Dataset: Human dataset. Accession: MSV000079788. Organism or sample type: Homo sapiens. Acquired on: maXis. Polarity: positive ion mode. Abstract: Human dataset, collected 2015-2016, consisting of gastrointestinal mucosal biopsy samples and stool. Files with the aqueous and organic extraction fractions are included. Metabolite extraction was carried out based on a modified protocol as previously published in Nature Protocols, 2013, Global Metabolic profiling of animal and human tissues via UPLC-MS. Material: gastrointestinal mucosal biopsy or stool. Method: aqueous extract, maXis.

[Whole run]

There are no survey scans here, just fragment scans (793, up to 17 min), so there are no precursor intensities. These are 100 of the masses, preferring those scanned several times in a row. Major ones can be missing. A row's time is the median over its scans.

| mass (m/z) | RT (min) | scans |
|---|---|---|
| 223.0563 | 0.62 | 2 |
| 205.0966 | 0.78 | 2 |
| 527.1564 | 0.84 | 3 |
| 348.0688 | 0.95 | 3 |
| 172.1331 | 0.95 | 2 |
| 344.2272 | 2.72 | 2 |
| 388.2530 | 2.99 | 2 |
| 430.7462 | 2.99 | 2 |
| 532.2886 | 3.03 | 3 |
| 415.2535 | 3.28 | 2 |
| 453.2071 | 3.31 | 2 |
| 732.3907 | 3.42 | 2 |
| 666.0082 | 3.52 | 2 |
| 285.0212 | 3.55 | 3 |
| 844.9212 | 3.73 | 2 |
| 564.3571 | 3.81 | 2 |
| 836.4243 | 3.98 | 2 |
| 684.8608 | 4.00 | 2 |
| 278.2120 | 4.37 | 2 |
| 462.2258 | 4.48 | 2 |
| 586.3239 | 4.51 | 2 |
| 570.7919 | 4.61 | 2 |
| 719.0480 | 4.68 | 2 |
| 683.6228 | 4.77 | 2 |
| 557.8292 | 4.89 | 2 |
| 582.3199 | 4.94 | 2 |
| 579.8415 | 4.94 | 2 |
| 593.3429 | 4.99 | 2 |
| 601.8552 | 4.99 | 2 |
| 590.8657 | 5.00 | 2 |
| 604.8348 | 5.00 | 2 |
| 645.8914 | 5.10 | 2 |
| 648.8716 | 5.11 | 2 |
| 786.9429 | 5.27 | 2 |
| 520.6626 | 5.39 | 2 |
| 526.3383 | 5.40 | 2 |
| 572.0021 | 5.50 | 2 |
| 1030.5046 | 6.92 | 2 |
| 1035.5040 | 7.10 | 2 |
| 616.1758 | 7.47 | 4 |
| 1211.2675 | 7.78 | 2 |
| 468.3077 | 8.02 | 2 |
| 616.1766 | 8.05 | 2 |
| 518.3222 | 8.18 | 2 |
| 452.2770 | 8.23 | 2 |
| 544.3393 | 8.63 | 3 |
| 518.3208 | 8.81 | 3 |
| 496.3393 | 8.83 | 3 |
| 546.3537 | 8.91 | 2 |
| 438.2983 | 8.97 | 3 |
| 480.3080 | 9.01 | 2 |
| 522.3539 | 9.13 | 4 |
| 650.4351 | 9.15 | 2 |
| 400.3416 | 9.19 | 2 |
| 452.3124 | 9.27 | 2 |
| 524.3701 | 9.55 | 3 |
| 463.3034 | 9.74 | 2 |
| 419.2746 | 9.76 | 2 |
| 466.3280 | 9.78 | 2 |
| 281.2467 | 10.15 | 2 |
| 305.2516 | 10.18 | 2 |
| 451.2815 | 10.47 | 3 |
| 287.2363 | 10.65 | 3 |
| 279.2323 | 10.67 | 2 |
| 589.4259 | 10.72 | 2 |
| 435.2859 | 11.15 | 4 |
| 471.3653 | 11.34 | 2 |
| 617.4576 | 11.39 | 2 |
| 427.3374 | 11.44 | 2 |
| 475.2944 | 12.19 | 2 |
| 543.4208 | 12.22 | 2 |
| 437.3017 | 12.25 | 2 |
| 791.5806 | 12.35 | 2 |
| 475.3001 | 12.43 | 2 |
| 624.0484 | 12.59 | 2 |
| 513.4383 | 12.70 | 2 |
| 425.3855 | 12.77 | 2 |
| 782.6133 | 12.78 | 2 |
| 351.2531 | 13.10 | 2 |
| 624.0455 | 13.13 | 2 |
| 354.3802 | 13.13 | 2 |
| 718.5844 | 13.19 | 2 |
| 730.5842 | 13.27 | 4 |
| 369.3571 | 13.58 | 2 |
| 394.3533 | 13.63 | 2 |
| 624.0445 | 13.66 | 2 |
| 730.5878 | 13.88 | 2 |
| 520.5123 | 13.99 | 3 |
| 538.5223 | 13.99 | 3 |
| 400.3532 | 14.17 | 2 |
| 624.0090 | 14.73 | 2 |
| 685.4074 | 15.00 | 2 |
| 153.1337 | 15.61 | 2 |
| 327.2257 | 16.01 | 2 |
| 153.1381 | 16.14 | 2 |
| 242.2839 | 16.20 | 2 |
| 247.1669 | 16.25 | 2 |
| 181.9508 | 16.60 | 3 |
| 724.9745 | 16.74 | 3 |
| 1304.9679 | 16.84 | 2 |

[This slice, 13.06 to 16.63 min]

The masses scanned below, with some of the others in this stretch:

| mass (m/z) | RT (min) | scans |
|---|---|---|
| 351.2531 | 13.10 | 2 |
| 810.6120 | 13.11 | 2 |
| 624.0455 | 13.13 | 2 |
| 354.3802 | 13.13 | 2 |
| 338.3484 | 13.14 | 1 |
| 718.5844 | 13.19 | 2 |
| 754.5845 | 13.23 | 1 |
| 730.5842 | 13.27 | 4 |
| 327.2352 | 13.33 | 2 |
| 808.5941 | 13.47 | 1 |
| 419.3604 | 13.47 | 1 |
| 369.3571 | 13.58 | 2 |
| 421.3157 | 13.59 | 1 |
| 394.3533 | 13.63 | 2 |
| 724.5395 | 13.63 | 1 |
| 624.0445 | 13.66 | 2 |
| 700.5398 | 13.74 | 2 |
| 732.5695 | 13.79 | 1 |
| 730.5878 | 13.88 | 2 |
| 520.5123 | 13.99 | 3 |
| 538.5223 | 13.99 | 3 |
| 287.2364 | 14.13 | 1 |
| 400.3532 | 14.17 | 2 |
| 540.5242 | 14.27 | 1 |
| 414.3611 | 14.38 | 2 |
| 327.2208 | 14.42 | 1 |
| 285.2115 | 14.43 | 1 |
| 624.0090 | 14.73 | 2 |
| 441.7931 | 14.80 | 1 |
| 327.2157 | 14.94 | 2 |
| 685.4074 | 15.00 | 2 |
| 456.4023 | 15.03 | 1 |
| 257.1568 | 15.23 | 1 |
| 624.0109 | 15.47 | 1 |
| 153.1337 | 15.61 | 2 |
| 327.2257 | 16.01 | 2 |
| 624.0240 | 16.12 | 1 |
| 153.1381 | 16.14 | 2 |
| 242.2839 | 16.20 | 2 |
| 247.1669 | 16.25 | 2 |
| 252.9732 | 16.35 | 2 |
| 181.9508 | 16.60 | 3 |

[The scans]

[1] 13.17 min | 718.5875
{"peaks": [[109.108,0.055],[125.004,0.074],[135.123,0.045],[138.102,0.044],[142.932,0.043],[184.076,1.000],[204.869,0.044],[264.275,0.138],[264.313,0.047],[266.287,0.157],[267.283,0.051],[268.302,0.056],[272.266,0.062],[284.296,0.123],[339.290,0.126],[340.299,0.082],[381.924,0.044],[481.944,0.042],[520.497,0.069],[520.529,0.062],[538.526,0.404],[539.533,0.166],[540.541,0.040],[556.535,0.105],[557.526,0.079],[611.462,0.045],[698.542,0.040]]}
Tentatively the lipid SM 34:2;O2 (C39H77N2O6P, [M+NH4]+). A better scan would help confirm this. Estimated probability 0.65.
Fragment ions:
  m/z 540.541 C33H70N3O2+
  m/z 538.526 C33H68N3O2+
  m/z 340.299 C24H38N+
  m/z 284.296 C18H38NO+
  m/z 184.076 C12H10NO+
  m/z 138.102 C7H12N3+

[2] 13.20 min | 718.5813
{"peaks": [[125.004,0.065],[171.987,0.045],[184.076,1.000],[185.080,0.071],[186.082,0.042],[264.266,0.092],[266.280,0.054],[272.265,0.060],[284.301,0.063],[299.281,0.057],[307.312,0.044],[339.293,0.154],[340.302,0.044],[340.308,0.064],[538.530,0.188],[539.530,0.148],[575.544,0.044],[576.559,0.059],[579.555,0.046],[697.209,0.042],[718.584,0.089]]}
Tentatively the lipid SM 34:2;O2 (C39H77N2O6P, [M+NH4]+). Estimated probability 0.56.
Fragment ions:
  m/z 718.584 precursor
  m/z 307.312 C20H39N2+
  m/z 264.266 C18H34N+
  m/z 184.076 C12H10NO+

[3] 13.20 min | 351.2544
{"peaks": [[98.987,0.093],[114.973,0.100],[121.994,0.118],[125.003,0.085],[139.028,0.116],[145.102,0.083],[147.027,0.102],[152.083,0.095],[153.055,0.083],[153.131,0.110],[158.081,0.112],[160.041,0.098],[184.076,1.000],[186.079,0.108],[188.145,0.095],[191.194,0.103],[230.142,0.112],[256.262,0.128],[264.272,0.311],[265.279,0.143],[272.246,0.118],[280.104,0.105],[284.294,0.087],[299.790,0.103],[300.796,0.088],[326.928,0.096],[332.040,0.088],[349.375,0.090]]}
Unknown.

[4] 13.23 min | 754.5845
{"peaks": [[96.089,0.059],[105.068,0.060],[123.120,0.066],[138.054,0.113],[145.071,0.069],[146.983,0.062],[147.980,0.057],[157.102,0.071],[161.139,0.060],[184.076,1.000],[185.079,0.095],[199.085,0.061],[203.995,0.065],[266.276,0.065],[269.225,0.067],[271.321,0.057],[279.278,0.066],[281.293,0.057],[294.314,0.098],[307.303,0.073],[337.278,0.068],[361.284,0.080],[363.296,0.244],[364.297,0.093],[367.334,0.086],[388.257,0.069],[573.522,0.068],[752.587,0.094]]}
By mass alone: 161.139 C6H17N4O+.

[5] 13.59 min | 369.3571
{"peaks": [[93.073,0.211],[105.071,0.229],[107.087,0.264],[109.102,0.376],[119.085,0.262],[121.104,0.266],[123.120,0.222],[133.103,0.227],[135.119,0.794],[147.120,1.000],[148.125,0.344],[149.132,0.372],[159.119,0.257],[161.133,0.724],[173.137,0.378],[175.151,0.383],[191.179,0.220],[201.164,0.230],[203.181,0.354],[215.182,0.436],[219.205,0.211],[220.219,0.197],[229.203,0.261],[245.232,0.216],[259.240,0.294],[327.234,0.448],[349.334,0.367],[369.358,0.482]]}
By mass alone: 149.132 C11H17+, 119.085 C9H11+, 109.102 C8H13+, 105.071 C8H9+.

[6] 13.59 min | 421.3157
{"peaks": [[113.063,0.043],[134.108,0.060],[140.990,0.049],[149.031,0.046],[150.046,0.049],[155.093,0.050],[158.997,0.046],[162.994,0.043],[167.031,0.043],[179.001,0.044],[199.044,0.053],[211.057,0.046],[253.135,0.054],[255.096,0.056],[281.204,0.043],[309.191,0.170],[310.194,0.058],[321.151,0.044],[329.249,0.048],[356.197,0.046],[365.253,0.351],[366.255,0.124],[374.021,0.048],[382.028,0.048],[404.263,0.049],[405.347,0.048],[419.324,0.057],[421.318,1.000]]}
Mass differences fit C4H8 to 365.253.

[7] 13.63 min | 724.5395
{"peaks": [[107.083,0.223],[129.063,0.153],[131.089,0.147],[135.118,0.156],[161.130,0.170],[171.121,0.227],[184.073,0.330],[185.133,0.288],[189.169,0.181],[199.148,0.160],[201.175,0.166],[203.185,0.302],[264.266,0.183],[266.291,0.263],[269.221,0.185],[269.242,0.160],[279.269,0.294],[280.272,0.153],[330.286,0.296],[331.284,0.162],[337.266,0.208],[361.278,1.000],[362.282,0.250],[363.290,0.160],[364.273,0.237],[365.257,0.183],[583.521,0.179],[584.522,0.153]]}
Mass differences fit C2H8NO4P to 583.521.

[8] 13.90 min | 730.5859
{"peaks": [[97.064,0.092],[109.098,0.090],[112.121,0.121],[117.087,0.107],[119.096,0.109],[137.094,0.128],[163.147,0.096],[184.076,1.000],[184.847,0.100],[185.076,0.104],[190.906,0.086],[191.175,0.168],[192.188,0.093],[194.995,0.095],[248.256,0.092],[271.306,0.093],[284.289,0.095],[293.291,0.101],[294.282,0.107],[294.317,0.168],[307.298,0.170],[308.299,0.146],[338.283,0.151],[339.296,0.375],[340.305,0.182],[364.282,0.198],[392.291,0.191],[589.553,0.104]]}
Unassigned.

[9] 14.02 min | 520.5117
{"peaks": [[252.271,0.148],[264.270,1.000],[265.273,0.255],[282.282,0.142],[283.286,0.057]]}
Best ion formula, uncertain: C34H66NO2+. Another ion of the same compound would help confirm this. Estimated probability 0.72.
Fragment ions:
  m/z 264.270 C18H34N+

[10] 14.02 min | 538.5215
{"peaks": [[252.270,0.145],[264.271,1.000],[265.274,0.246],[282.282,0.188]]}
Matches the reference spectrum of Cer 18:1;O2/16:0: C34H67NO3, ion [M+H]+.

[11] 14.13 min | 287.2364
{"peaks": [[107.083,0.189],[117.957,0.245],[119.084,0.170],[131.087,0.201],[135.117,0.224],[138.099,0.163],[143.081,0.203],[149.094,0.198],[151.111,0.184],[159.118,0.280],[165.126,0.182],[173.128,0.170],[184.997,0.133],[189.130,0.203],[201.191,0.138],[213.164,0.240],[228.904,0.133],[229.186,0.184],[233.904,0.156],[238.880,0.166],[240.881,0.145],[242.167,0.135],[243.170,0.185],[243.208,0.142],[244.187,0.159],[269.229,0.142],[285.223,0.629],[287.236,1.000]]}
The ion is C20H31O+. Some main peaks are unassigned, so the spectrum may be mixed.

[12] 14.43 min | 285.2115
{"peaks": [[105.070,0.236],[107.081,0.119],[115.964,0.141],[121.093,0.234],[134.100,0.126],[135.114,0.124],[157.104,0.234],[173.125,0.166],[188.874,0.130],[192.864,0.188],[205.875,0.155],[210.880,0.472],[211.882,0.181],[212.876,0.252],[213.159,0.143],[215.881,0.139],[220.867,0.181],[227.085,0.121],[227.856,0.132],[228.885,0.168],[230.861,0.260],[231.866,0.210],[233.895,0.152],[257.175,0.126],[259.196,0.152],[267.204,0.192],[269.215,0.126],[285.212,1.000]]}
By mass alone: 107.081 C3H11N2O2+.

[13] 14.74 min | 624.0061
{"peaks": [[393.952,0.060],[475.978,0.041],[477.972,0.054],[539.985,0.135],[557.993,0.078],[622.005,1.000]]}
Reads as inorganic or metal-containing ion. Estimated probability 0.80.

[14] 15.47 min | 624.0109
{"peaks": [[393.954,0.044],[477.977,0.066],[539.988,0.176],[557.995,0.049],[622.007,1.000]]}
Reads as inorganic or metal-containing ion. Estimated probability 0.80.

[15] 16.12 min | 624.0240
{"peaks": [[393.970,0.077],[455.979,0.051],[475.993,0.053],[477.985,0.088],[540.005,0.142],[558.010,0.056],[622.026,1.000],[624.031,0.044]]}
Reads as inorganic or metal-containing ion. A better scan would help confirm this. Estimated probability 0.78.

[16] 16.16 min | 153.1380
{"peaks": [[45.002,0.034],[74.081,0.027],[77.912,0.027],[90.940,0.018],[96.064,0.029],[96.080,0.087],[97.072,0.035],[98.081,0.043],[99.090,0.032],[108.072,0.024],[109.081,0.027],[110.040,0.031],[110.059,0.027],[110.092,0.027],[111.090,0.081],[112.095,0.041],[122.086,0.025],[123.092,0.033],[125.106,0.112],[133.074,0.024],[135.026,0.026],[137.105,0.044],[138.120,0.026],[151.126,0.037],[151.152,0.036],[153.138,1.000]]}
The ion is C9H17N2+.

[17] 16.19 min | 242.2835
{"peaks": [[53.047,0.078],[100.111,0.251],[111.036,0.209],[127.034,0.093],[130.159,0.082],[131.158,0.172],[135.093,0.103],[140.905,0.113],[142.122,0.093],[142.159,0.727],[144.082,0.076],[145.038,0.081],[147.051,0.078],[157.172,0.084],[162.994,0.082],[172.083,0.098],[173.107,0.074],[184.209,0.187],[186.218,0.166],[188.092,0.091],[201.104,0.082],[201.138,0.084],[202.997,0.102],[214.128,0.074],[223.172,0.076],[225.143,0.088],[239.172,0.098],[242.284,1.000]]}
[M]+ of C16H36N; best candidate, uncertain: Tetrabutylammonium, CCCC[N+](CCCC)(CCCC)CCCC.

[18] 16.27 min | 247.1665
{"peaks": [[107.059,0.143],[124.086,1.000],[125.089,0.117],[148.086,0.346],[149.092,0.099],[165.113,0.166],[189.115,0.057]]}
Best ion formula, uncertain: C16H23O2+. A better scan would help confirm this. Some main peaks are unassigned, so the spectrum may be mixed.

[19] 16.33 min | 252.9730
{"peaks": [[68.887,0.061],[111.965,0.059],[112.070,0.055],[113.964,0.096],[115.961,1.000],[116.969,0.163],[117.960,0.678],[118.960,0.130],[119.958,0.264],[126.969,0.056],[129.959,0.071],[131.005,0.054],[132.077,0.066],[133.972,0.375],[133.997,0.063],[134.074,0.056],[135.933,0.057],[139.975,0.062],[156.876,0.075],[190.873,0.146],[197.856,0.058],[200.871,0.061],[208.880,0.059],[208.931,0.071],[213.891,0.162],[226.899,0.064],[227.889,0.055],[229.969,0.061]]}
Reads as inorganic or metal-containing ion. Estimated probability 0.80.

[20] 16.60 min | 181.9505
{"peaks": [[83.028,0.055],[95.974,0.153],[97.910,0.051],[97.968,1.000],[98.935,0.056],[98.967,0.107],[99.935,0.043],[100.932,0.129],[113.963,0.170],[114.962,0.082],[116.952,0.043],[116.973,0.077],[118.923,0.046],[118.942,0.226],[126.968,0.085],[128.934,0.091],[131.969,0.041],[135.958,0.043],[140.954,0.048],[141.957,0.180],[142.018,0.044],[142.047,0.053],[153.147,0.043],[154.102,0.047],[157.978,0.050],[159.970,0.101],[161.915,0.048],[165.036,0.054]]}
Reads as inorganic or metal-containing ion. Estimated probability 0.80.

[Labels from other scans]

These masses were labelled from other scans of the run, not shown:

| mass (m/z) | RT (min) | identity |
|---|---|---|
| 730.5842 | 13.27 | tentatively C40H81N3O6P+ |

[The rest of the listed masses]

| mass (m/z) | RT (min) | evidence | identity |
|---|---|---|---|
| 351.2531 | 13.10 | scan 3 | unassigned |
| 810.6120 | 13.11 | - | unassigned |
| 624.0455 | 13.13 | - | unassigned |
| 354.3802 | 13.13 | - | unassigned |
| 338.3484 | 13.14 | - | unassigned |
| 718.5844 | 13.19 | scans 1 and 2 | tentatively SM 34:2;O2, C39H77N2O6P [M+NH4]+ |
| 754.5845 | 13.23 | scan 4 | unassigned |
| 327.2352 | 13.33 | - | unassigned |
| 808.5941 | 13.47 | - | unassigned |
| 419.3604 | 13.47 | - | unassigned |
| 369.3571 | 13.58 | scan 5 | unassigned |
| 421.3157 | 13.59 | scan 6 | unassigned |
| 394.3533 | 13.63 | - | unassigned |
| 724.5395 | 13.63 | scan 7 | unassigned |
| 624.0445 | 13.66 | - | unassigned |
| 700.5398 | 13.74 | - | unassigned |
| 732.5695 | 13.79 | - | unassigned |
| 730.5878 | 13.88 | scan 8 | unassigned |
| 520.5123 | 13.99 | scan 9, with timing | probably [M+H-H2O]+ of the molecule that gives 538.5223 (putatively Cer 18:1;O2/16:0) |
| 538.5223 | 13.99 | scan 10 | putatively Cer 18:1;O2/16:0, C34H67NO3 [M+H]+ |
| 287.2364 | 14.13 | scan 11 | probably C20H31O+ (the spectrum may be mixed) |
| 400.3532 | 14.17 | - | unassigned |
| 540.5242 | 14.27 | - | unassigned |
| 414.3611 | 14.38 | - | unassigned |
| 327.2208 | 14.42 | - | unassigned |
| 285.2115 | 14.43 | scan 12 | unassigned |
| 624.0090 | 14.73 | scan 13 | probably an inorganic or metal-containing ion |
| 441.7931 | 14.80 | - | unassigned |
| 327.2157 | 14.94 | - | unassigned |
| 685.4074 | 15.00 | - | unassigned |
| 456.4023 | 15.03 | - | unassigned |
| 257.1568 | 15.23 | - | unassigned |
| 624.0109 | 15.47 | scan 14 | probably an inorganic or metal-containing ion |
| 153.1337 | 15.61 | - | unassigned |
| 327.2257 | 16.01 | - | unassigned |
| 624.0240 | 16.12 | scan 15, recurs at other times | probably an inorganic or metal-containing ion (perhaps background, or a peak's tail) |
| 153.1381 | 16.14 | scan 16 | probably C9H17N2+ |
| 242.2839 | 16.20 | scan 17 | tentatively Tetrabutylammonium, C16H36N [M]+, usually a lab contaminant |
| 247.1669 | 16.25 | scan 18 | tentatively C16H23O2+ (the spectrum may be mixed) |
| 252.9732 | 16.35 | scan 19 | probably an inorganic or metal-containing ion |
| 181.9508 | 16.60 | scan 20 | probably an inorganic or metal-containing ion |

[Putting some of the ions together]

- At 13.99 min, 2 masses probably come from one molecule, putatively Cer 18:1;O2/16:0 (C34H67NO3): 538.5223 [M+H]+ and 520.5123 [M+H-H2O]+.